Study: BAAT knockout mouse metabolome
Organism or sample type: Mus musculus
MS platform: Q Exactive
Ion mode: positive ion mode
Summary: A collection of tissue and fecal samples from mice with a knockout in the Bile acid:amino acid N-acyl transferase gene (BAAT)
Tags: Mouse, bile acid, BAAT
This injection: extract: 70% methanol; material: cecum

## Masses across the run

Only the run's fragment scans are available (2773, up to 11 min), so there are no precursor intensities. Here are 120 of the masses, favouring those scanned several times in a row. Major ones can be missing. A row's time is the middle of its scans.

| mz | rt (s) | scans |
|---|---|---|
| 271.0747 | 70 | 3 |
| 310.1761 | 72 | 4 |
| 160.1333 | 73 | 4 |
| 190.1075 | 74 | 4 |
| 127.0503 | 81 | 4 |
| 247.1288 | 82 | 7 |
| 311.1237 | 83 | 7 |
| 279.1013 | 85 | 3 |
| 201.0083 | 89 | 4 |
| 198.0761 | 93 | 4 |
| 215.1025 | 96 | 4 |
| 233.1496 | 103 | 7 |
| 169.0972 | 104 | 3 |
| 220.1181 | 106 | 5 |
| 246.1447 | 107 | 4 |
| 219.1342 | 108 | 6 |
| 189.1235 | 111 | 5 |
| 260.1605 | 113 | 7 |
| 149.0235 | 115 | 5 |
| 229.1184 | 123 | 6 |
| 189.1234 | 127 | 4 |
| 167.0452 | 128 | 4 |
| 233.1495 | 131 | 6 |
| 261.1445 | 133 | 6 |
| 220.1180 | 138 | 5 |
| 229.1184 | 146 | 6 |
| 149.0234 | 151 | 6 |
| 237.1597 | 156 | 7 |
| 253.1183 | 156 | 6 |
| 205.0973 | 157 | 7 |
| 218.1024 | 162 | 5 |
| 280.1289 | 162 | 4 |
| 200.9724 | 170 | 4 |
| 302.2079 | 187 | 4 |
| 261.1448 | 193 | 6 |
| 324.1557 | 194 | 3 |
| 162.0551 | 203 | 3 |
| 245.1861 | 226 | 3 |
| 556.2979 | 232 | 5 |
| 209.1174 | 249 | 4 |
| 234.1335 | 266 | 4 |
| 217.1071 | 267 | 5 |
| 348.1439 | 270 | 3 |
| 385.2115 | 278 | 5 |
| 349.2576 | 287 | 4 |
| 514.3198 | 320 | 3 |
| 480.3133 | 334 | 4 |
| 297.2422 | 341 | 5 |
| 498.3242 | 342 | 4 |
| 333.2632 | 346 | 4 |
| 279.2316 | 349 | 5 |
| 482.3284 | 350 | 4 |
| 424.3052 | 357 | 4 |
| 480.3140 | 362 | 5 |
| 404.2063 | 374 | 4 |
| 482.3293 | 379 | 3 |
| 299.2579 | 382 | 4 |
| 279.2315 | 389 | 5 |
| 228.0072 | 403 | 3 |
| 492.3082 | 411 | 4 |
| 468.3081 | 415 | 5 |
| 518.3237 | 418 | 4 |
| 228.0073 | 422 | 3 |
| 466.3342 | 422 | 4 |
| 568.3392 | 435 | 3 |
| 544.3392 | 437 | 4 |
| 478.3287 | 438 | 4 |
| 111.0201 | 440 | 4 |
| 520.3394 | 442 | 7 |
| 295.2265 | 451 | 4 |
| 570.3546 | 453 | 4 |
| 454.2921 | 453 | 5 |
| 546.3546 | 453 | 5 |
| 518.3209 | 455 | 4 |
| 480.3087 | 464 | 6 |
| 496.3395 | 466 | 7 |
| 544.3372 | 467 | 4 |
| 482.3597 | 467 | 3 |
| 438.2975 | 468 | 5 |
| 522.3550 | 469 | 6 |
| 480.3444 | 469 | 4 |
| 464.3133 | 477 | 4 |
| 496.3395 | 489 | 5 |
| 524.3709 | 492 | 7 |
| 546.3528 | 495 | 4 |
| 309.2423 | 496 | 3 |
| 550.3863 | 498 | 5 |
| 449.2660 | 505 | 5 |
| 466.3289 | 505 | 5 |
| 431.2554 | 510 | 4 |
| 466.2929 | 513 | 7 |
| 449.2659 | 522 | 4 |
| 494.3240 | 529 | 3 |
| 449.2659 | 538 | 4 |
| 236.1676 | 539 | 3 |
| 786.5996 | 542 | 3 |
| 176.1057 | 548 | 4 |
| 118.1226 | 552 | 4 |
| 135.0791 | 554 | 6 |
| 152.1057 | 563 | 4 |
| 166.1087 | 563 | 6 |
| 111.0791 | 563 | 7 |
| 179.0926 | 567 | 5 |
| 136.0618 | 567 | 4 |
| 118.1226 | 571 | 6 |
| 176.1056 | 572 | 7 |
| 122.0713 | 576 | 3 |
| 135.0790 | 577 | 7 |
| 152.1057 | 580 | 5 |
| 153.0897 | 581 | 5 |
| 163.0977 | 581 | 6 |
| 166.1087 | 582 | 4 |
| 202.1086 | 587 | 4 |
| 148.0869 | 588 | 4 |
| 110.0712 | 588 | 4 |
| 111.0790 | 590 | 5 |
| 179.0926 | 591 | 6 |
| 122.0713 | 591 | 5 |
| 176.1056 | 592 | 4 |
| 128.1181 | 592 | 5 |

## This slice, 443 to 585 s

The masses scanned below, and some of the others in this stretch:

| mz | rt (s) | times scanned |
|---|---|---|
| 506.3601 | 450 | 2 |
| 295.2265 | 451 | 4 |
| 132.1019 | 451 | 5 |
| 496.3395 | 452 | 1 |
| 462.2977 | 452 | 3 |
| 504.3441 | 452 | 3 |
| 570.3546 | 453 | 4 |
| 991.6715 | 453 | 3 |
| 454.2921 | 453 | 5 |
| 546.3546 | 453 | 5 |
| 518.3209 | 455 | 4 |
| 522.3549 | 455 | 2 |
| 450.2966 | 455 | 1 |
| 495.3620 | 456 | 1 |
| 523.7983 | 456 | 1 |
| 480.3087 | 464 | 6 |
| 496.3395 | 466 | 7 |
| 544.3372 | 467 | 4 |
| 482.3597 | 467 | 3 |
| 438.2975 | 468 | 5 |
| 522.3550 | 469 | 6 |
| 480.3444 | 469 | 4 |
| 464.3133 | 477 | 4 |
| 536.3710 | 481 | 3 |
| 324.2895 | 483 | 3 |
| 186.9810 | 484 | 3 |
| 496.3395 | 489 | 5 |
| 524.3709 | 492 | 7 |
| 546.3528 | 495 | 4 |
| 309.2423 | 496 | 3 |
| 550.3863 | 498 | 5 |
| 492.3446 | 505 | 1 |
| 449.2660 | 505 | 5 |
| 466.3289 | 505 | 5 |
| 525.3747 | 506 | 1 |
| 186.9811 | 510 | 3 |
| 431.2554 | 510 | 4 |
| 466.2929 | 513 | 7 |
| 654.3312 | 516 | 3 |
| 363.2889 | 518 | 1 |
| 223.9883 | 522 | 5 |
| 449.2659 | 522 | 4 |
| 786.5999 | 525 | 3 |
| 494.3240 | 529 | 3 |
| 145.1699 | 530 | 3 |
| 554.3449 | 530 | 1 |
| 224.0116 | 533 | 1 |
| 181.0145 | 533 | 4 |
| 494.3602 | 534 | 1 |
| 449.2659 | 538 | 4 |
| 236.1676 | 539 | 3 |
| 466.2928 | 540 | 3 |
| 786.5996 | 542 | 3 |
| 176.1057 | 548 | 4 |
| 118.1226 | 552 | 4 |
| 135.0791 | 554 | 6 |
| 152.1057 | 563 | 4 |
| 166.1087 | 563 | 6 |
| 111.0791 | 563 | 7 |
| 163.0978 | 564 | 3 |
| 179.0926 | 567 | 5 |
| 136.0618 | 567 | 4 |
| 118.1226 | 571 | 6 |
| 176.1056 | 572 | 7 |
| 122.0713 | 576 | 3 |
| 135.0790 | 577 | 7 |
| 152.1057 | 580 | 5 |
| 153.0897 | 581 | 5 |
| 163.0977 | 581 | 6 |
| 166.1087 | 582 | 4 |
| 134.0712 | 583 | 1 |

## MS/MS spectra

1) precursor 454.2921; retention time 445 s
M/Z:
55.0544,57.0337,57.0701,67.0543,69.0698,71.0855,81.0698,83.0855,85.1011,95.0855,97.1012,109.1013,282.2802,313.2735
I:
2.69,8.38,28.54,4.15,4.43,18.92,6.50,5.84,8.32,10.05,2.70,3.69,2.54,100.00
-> [M+H]+ of LPE 16:0, C21H44NO7P (rule-based lipid annotation). Branching and the place of the chain on the backbone are not determined.
Peak formulas, by exact mass: 313.2735 C19H37O3+ (loss of C2H8NO4P) | 95.0855 C7H11+ | 85.1011 C6H13+ | 83.0855 C6H11+ | 81.0698 C6H9+ | 71.0855 C5H11+ | 69.0698 C5H9+ | 67.0543 C5H7+ | 57.0701 C4H9+ | 57.0337 C3H5O+

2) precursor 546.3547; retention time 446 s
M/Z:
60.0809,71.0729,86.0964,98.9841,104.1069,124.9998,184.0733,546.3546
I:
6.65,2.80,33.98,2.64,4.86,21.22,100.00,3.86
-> Fragments are those of a lysophosphatidylcholine. Mass fits LPC 20:3, C28H52NO7P, as [M+H]+. The chain is known only by its carbons and double bonds.
Peak formulas, by exact mass: 546.3546 C28H53NO7P+ precursor | 184.0733 C5H15NO4P+ | 124.9998 C2H6O4P+ | 104.1069 C5H14NO+ | 86.0964 C5H12N+ | 60.0809 C3H10N+

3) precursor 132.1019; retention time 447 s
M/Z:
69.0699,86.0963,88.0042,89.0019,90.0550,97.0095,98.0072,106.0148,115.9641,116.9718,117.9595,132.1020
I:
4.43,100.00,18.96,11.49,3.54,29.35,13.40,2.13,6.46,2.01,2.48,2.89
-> Ion C6H14NO2+, likely [M+H]+ of C6H13NO2; structure open.
Candidates for C6H13NO2 [M+H]+, with the chance of each: Leucine, CC(C)CC(N)C(=O)O (0.13) | Isoleucine, CCC(C)C(N)C(=O)O (0.06) | Norleucine, CCCCC(N)C(=O)O (0.04) | something else (0.77)
Peak formulas, by exact mass: 132.1020 C6H14NO2+ precursor | 86.0963 C5H12N+ (loss of CH2O2) | 69.0699 C5H9+ (loss of CH5NO2)

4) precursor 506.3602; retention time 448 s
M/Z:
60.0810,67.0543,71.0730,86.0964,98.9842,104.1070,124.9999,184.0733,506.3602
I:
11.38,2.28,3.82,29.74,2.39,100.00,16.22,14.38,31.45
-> Ion C26H53NO6P+, likely [M+H]+ of C26H52NO6P; structure open. Likely class: Glycerophospholipids.
Peak formulas, by exact mass: 506.3602 C26H53NO6P+ precursor | 184.0733 C5H15NO4P+ | 124.9999 C2H6O4P+ | 104.1070 C5H14NO+ | 86.0964 C5H12N+ | 60.0810 C3H10N+

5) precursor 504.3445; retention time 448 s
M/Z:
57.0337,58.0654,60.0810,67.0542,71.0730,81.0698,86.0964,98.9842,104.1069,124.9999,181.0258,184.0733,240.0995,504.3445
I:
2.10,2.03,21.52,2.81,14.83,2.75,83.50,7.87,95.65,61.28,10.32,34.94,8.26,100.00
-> Ion C26H51NO6P+, likely [M+H]+ of C26H50NO6P; structure open. Likely class: Glycerophospholipids.
Peak formulas, by exact mass: 504.3445 C26H51NO6P+ precursor | 240.0995 C8H19NO5P+ | 184.0733 C5H15NO4P+ | 181.0258 C5H10O5P+ | 124.9999 C2H6O4P+ | 104.1069 C5H14NO+ | 98.9842 H4O4P+ | 86.0964 C5H12N+ | 60.0810 C3H10N+

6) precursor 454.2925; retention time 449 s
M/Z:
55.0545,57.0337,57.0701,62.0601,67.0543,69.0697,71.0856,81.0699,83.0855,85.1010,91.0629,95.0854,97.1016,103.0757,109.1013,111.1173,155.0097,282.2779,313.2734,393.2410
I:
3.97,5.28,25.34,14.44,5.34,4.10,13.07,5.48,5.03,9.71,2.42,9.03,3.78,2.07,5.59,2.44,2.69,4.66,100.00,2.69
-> Fragments are those of a lysophosphatidylethanolamine. Mass fits LPE 16:0, C21H44NO7P, as [M+H]+.
Peak formulas, by exact mass: 313.2734 C19H37O3+ (loss of C2H8NO4P) | 109.1013 C8H13+ | 95.0854 C7H11+ | 85.1010 C6H13+ | 83.0855 C6H11+ | 81.0699 C6H9+ | 71.0856 C5H11+ | 69.0697 C5H9+ | 67.0543 C5H7+ | 62.0601 C2H8NO+ | 57.0701 C4H9+ | 57.0337 C3H5O+

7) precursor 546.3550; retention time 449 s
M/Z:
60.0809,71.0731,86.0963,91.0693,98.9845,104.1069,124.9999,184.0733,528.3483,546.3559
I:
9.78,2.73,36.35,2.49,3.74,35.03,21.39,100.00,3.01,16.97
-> lysophosphatidylcholine; LPC 20:3; C28H52NO7P; [M+H]+. Double-bond position and branching are not determined.
Peak formulas, by exact mass: 546.3559 C28H53NO7P+ precursor | 184.0733 C5H15NO4P+ | 124.9999 C2H6O4P+ | 104.1069 C5H14NO+ | 86.0963 C5H12N+ | 60.0809 C3H10N+

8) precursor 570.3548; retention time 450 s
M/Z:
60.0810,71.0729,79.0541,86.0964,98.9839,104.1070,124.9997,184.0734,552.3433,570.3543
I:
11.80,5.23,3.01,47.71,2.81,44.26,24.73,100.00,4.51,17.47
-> lysophosphatidylcholine; LPC 22:5; C30H52NO7P; [M+H]+. The chain is known only by its carbons and double bonds.
Peak formulas, by exact mass: 570.3543 C30H53NO7P+ precursor | 552.3433 C30H51NO6P+ (loss of H2O) | 184.0734 C5H15NO4P+ | 124.9997 C2H6O4P+ | 104.1070 C5H14NO+ | 86.0964 C5H12N+ | 60.0810 C3H10N+

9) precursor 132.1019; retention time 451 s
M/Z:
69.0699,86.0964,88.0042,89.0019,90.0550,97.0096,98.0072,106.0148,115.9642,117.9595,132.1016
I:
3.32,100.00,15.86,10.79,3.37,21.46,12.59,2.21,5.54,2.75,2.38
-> Ion C6H14NO2+, likely [M+H]+ of C6H13NO2; structure open. Likely class: Carboxylic acids and derivatives.
Candidates for C6H13NO2 [M+H]+, with the chance of each: Leucine, CC(C)CC(N)C(=O)O (0.13) | Isoleucine, CCC(C)C(N)C(=O)O (0.06) | Norleucine, CCCCC(N)C(=O)O (0.04) | something else (0.77)
Peak formulas, by exact mass: 132.1016 C6H14NO2+ precursor | 86.0964 C5H12N+ (loss of CH2O2)

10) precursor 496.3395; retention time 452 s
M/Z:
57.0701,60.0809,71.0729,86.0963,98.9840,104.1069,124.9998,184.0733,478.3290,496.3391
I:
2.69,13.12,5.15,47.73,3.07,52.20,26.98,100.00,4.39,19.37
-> Fragments are those of a lysophosphatidylcholine. Mass fits LPC 16:0, C24H50NO7P, as [M+H]+. Branching and the place of the chain on the backbone are not determined.
Peak formulas, by exact mass: 496.3391 C24H51NO7P+ precursor | 478.3290 C24H49NO6P+ (loss of H2O) | 184.0733 C5H15NO4P+ | 124.9998 C2H6O4P+ | 104.1069 C5H14NO+ | 86.0963 C5H12N+ | 60.0809 C3H10N+

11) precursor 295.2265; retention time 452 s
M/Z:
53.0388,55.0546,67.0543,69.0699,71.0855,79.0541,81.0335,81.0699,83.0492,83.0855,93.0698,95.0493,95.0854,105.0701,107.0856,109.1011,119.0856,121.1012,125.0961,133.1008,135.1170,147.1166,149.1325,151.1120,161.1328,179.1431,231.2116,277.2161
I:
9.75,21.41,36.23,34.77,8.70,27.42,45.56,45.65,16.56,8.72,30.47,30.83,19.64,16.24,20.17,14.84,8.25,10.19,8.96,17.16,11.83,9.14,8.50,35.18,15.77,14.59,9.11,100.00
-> Composition C18H31O3+; not identified further.
Peak formulas, by exact mass: 277.2161 C18H29O2+ (loss of H2O) | 231.2116 C17H27+ (loss of CH2O2 + H2O) | 179.1431 C12H19O+ (loss of C6H12O2) | 161.1328 C12H17+ (loss of C6H14O3) | 151.1120 C10H15O+ (loss of C8H16O2) | 149.1325 C11H17+ (loss of C7H14O3) | 147.1166 C11H15+ (loss of C7H16O3) | 135.1170 C10H15+ (loss of C8H16O3) | 133.1008 C10H13+ (loss of C8H18O3) | 125.0961 C8H13O+ (loss of C10H18O2) | 121.1012 C9H13+ (loss of C9H18O3) | 119.0856 C9H11+ (loss of C9H20O3) | 109.1011 C8H13+ (loss of C10H18O3) | 107.0856 C8H11+ (loss of C10H20O3) | 105.0701 C8H9+ (loss of C10H22O3) | 95.0854 C7H11+ | 95.0493 C6H7O+ | 93.0698 C7H9+ | 83.0855 C6H11+ | 83.0492 C5H7O+ | 81.0699 C6H9+ | 81.0335 C5H5O+ | 79.0541 C6H7+ | 71.0855 C5H11+ | 69.0699 C5H9+ | 67.0543 C5H7+ | 55.0546 C4H7+ | 53.0388 C4H5+

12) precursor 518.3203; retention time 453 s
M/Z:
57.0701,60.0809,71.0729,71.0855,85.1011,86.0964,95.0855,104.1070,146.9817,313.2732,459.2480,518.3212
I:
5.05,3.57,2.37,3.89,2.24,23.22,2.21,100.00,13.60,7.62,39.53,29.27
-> Comes out with scan 10, and the two masses fit one molecule, C24H50NO7P, as [M+H]+ there and [M+Na]+ here. LPC 16:0, C24H50NO7P, [M+Na]+ (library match). Branching and the place of the chain on the backbone are not determined. Compound class: lysophosphatidylcholine.
Peak formulas, by exact mass: 518.3212 C24H50NNaO7P+ precursor | 459.2480 C21H41NaO7P+ (loss of C3H9N) | 313.2732 C19H37O3+ | 146.9817 C2H5NaO4P+ | 104.1070 C5H14NO+ | 95.0855 C7H11+ | 86.0964 C5H12N+ | 71.0855 C5H11+ | 60.0809 C3H10N+ | 57.0701 C4H9+

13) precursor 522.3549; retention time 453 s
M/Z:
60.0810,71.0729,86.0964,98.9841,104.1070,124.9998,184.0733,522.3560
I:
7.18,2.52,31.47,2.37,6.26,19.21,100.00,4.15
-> lysophosphatidylcholine; LPC 18:1; C26H52NO7P; [M+H]+.
Peak formulas, by exact mass: 522.3560 C26H53NO7P+ precursor | 184.0733 C5H15NO4P+ | 124.9998 C2H6O4P+ | 104.1070 C5H14NO+ | 86.0964 C5H12N+ | 60.0810 C3H10N+

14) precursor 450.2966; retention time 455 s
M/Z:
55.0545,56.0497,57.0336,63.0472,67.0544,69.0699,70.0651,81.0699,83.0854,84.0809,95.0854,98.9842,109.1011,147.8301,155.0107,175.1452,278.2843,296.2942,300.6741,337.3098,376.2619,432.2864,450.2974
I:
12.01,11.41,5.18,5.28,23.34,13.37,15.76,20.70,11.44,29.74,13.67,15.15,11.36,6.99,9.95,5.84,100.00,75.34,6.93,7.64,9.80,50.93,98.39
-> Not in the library, but it fragments like LPE O-18:2 offset by -14.0157 = -CH2. 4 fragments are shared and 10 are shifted. That gives C22H44NO6P ([M+H]+). Most simply one CH2 fewer (demethylated form or lower homolog), position undetermined. Treat the relationship as a lead only.
Peak formulas, by exact mass: 450.2974 C22H45NO6P+ precursor | 376.2619 C19H39NO4P+ (loss of C3H6O2) | 296.2942 C19H38NO+ (loss of C3H7O5P) | 278.2843 C19H36N+ (loss of C3H9O6P) | 155.0107 C3H8O5P+ | 109.1011 C8H13+ | 98.9842 H4O4P+ | 95.0854 C7H11+ | 84.0809 C5H10N+ | 83.0854 C6H11+ | 81.0699 C6H9+ | 70.0651 C4H8N+ | 69.0699 C5H9+ | 67.0544 C5H7+ | 56.0497 C3H6N+

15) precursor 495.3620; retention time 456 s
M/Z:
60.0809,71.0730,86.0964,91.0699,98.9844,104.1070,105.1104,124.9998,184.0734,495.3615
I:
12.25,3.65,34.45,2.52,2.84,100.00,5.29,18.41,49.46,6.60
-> Fragments with one fitting formula: 104.1070 C5H14NO+, 86.0964 C5H12N+, 60.0809 C3H10N+. No formula scored well. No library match.

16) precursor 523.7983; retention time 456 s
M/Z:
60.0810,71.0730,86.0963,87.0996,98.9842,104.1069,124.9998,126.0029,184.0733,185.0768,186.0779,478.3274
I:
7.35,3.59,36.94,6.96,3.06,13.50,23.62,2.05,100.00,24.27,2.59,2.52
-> Fragments with one fitting formula: 104.1069 C5H14NO+, 86.0963 C5H12N+, 60.0810 C3H10N+. No formula scored well. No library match.

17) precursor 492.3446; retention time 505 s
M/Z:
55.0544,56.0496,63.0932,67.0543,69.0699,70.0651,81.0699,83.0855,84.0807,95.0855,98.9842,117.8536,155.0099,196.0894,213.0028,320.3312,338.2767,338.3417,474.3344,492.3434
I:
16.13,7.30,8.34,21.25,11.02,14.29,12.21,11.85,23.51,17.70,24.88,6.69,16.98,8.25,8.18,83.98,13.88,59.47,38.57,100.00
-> Likely the lipid LPE O-20:2 (C25H50NO6P, [M+H]+).
Peak formulas, by exact mass: 492.3434 C25H51NO6P+ precursor | 474.3344 C25H49NO5P+ (loss of H2O) | 338.3417 C22H44NO+ (loss of C3H7O5P) | 320.3312 C22H42N+ (loss of C3H9O6P) | 155.0099 C3H8O5P+ | 98.9842 H4O4P+ | 95.0855 C7H11+ | 84.0807 C5H10N+ | 83.0855 C6H11+ | 81.0699 C6H9+ | 70.0651 C4H8N+ | 69.0699 C5H9+ | 67.0543 C5H7+ | 56.0496 C3H6N+ | 55.0544 C4H7+

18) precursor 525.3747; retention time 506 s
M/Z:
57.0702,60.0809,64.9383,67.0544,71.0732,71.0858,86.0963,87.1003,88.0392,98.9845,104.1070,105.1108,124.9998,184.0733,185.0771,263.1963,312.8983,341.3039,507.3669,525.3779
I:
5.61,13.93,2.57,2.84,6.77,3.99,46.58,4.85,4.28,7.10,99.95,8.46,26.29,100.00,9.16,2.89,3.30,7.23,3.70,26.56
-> Composition C26H55NO7P+; not identified further. Likely class: Glycerophospholipids. The selected precursor is its M+1 isotope peak.

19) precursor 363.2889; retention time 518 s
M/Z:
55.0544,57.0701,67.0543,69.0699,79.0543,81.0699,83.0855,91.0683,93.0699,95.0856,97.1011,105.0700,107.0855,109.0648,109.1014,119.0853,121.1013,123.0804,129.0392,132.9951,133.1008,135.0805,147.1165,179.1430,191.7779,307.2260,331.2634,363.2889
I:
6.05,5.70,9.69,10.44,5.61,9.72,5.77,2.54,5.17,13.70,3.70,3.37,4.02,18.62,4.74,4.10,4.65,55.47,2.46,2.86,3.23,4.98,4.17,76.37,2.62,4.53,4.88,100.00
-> [M+H]+ of C23H38O3; a weak lead is methyl 11-(3,4-dimethyl-5-pentylfuran-2-yl)undec-10-enoate, CCCCCc1oc(C=CCCCCCCCCC(=O)OC)c(C)c1C or something close to it. Likely class: Fatty Acyls.
Peak formulas, by exact mass: 363.2889 C23H39O3+ precursor | 331.2634 C22H35O2+ (loss of CH4O) | 307.2260 C19H31O3+ (loss of C4H8) | 179.1430 C12H19O+ (loss of C11H20O2) | 147.1165 C11H15+ | 135.0805 C9H11O+ | 133.1008 C10H13+ | 123.0804 C8H11O+ | 121.1013 C9H13+ | 119.0853 C9H11+ | 109.1014 C8H13+ | 109.0648 C7H9O+ | 107.0855 C8H11+ | 105.0700 C8H9+ | 97.1011 C7H13+ | 95.0856 C7H11+ | 93.0699 C7H9+ | 83.0855 C6H11+ | 81.0699 C6H9+ | 79.0543 C6H7+ | 69.0699 C5H9+ | 67.0543 C5H7+ | 57.0701 C4H9+ | 55.0544 C4H7+

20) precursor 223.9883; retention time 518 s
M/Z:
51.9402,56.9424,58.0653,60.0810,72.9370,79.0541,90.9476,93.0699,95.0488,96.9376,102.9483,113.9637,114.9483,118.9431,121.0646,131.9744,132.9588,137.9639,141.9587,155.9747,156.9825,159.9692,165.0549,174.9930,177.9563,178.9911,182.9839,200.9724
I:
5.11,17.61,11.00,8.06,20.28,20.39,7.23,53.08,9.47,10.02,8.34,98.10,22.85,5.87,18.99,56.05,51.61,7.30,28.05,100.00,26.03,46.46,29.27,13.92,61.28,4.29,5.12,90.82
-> Reads as inorganic or metal-containing ion.

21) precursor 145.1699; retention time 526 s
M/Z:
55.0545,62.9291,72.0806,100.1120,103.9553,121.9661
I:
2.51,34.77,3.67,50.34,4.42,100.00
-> Ion C8H21N2+, likely [M+H]+ of C8H20N2; structure open. Much of the strong signal is not assigned to this ion.

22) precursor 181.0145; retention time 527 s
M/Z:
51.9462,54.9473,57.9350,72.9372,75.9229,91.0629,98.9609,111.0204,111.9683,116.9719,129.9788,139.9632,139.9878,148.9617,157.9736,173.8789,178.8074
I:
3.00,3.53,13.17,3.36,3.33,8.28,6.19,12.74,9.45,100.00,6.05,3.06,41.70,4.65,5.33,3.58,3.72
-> Reads as inorganic or metal-containing ion.

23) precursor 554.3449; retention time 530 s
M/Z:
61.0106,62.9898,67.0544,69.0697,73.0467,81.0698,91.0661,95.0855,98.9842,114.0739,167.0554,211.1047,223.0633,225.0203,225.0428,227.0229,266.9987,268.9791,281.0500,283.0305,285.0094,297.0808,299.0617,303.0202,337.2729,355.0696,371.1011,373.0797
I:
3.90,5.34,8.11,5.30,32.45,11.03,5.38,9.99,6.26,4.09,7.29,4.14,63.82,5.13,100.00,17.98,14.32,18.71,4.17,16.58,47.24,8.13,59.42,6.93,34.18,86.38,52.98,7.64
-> Reads as siloxane background ion.

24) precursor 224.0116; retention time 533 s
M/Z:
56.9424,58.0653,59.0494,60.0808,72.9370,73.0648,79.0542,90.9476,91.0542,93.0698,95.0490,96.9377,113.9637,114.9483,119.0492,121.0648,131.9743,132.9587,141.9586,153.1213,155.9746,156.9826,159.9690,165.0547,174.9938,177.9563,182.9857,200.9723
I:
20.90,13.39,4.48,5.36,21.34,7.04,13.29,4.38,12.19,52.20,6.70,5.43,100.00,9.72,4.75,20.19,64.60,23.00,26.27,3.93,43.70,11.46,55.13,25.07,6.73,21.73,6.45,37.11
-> Reads as inorganic or metal-containing ion.

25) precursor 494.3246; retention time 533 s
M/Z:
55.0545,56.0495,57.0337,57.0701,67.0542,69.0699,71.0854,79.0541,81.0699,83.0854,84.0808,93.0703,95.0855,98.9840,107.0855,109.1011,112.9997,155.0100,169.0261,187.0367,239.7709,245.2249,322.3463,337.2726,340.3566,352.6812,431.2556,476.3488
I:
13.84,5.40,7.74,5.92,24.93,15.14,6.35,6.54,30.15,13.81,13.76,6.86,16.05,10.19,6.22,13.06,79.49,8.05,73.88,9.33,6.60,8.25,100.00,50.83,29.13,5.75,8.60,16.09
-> Tentatively the lipid LPE 19:1 (C24H48NO7P, [M+H]+).
Peak formulas, by exact mass: 431.2556 C22H40O6P+ | 340.3566 C22H46NO+ (loss of C2H3O6P) | 337.2726 C21H37O3+ | 322.3463 C22H44N+ (loss of C2H5O7P) | 187.0367 C4H12O6P+ | 169.0261 C4H10O5P+ | 155.0100 C3H8O5P+ | 112.9997 CH6O4P+ | 109.1011 C8H13+ | 107.0855 C8H11+ | 98.9840 H4O4P+ | 95.0855 C7H11+ | 93.0703 C7H9+ | 84.0808 C5H10N+ | 83.0854 C6H11+ | 81.0699 C6H9+ | 79.0541 C6H7+ | 71.0854 C5H11+ | 69.0699 C5H9+ | 67.0542 C5H7+ | 57.0701 C4H9+ | 57.0337 C3H5O+ | 56.0495 C3H6N+ | 55.0545 C4H7+

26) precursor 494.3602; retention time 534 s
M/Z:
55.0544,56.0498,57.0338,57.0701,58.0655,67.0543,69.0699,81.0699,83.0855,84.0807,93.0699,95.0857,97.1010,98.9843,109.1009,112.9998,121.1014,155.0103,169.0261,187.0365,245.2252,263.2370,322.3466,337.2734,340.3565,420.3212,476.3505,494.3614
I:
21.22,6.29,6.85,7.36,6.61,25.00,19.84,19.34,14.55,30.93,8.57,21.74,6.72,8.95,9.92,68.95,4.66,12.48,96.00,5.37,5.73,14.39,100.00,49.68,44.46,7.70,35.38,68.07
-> Likely the lipid LPE O-20:1 (C25H52NO6P, [M+H]+).
Peak formulas, by exact mass: 494.3614 C25H53NO6P+ precursor | 476.3505 C25H51NO5P+ (loss of H2O) | 340.3565 C22H46NO+ (loss of C3H7O5P) | 322.3466 C22H44N+ (loss of C3H9O6P) | 263.2370 C18H31O+ | 187.0365 C4H12O6P+ | 169.0261 C4H10O5P+ | 155.0103 C3H8O5P+ | 121.1014 C9H13+ | 112.9998 CH6O4P+ | 109.1009 C8H13+ | 98.9843 H4O4P+ | 97.1010 C7H13+ | 95.0857 C7H11+ | 93.0699 C7H9+ | 84.0807 C5H10N+ | 83.0855 C6H11+ | 81.0699 C6H9+ | 69.0699 C5H9+ | 67.0543 C5H7+ | 58.0655 C3H8N+ | 57.0701 C4H9+ | 57.0338 C3H5O+ | 56.0498 C3H6N+ | 55.0544 C4H7+

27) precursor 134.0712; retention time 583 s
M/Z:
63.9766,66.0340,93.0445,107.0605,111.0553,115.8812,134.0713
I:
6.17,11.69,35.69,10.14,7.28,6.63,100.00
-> Composition C7H8N3+; not identified further.
Peak formulas, by exact mass: 134.0713 C7H8N3+ precursor | 107.0605 C6H7N2+ (loss of HCN) | 93.0445 C5H5N2+ (loss of C2H3N) | 66.0340 C4H4N+ (loss of C3H4N2)

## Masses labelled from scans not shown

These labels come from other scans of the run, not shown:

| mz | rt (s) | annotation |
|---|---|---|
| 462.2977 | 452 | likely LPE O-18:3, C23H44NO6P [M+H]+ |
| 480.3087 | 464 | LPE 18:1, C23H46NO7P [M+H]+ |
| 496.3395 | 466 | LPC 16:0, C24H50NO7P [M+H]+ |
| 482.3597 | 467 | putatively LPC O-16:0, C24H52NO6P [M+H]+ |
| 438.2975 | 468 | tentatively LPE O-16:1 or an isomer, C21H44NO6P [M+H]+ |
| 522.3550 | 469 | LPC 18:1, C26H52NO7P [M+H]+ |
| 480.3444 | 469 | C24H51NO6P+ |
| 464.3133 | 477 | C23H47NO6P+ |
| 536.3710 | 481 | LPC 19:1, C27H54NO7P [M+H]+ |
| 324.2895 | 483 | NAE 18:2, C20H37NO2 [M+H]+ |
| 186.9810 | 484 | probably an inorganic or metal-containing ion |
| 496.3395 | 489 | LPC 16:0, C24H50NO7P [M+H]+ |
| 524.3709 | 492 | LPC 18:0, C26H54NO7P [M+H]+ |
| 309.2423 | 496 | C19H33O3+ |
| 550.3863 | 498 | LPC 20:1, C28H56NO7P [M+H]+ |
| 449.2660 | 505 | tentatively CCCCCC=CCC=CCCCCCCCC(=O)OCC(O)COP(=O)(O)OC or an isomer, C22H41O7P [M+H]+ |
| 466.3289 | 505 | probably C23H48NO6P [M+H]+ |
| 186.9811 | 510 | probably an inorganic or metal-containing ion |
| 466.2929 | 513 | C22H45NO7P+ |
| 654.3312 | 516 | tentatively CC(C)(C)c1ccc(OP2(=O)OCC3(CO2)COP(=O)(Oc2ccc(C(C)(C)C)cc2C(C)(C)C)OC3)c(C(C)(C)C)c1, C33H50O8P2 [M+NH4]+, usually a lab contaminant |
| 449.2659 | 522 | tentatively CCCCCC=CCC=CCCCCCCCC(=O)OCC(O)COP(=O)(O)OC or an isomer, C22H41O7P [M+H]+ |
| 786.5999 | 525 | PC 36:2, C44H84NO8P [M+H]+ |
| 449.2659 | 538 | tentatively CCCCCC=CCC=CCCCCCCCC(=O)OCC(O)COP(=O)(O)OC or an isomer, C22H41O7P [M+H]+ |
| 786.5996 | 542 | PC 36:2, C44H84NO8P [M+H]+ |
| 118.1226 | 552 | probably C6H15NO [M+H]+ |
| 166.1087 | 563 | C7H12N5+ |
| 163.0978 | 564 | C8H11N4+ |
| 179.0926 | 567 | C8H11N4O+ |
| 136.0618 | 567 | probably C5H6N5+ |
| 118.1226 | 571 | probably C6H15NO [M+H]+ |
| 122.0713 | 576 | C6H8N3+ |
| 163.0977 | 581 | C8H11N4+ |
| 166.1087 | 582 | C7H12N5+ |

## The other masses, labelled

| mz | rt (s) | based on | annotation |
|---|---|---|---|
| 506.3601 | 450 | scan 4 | probably C26H52NO6P [M+H]+ |
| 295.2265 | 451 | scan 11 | C18H31O3+ |
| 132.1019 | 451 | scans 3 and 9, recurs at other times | probably C6H13NO2 [M+H]+ (perhaps background, or a peak's tail) |
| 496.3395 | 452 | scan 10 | LPC 16:0, C24H50NO7P [M+H]+ |
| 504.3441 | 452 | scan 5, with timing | probably [M+H-H2O]+ of the molecule that gives 522.3549 (LPC 18:1) |
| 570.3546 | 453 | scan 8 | LPC 22:5, C30H52NO7P [M+H]+ |
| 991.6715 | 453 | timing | probably [2M+H]+ of the molecule that gives 496.3395 (LPC 16:0) |
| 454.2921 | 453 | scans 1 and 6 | LPE 16:0, C21H44NO7P [M+H]+ |
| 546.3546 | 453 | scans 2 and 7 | LPC 20:3, C28H52NO7P [M+H]+ |
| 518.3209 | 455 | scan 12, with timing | probably [M+Na]+ of the molecule that gives 496.3395 (LPC 16:0) |
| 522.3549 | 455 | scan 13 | LPC 18:1, C26H52NO7P [M+H]+ |
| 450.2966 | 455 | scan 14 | probably C22H44NO6P [M+H]+ |
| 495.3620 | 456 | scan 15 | unassigned |
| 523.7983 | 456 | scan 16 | unassigned |
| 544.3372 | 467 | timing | probably [M+Na]+ of the molecule that gives 522.3550 (LPC 18:1) |
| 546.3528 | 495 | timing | probably [M+Na]+ of the molecule that gives 524.3709 (LPC 18:0) |
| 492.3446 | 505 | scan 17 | likely LPE O-20:2, C25H50NO6P [M+H]+ |
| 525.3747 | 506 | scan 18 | perhaps an isotope peak of C26H55NO7P+ |
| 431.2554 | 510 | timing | probably [M+H-H2O]+ of the molecule that gives 449.2660 (tentatively CCCCCC=CCC=CCCCCCCCC(=O)OCC(O)COP(=O)(O)OC or an isomer) |
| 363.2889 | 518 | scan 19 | tentatively methyl 11-(3,4-dimethyl-5-pentylfuran-2-yl)undec-10-enoate or an isomer, C23H38O3 [M+H]+ |
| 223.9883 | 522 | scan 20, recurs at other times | probably an inorganic or metal-containing ion (perhaps background, or a peak's tail) |
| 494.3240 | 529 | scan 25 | tentatively LPE 19:1, C24H48NO7P [M+H]+ |
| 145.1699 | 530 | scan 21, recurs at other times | probably C8H20N2 [M+H]+ (the spectrum may be mixed) (perhaps background, or a peak's tail) |
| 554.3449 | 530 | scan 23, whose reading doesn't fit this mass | unassigned |
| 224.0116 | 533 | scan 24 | probably an inorganic or metal-containing ion |
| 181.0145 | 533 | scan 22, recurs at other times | probably an inorganic or metal-containing ion (perhaps background, or a peak's tail) |
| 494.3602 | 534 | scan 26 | likely LPE O-20:1, C25H52NO6P [M+H]+ |
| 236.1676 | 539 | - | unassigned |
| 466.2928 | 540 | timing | probably [M+NH4]+ of the molecule that gives 449.2659 (tentatively CCCCCC=CCC=CCCCCCCCC(=O)OCC(O)COP(=O)(O)OC or an isomer) |
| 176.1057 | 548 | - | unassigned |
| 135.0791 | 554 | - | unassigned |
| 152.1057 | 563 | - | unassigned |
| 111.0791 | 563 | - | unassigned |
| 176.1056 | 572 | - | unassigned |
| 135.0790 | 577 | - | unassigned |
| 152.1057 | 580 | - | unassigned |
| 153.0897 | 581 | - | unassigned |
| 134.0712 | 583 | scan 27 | C7H8N3+ |

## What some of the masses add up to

- At 452 s, 3 masses probably come from one molecule, LPC 16:0 (C24H50NO7P): 496.3395 [M+H]+, 518.3209 [M+Na]+ and 991.6715 [2M+H]+.
- At 455 s, 2 masses probably come from one molecule, LPC 18:1 (C26H52NO7P): 522.3549 [M+H]+ and 504.3441 [M+H-H2O]+.
- At 469 s, 2 masses probably come from one molecule, LPC 18:1 (C26H52NO7P): 522.3550 [M+H]+ and 544.3372 [M+Na]+.
- At 492 s, 2 masses probably come from one molecule, LPC 18:0 (C26H54NO7P): 524.3709 [M+H]+ and 546.3528 [M+Na]+.
- At 505 s, 2 masses probably come from one molecule, tentatively CCCCCC=CCC=CCCCCCCCC(=O)OCC(O)COP(=O)(O)OC or an isomer (C22H41O7P): 449.2660 [M+H]+ and 431.2554 [M+H-H2O]+.
- At 538 s, 2 masses probably come from one molecule, tentatively CCCCCC=CCC=CCCCCCCCC(=O)OCC(O)COP(=O)(O)OC or an isomer (C22H41O7P): 449.2659 [M+H]+ and 466.2928 [M+NH4]+.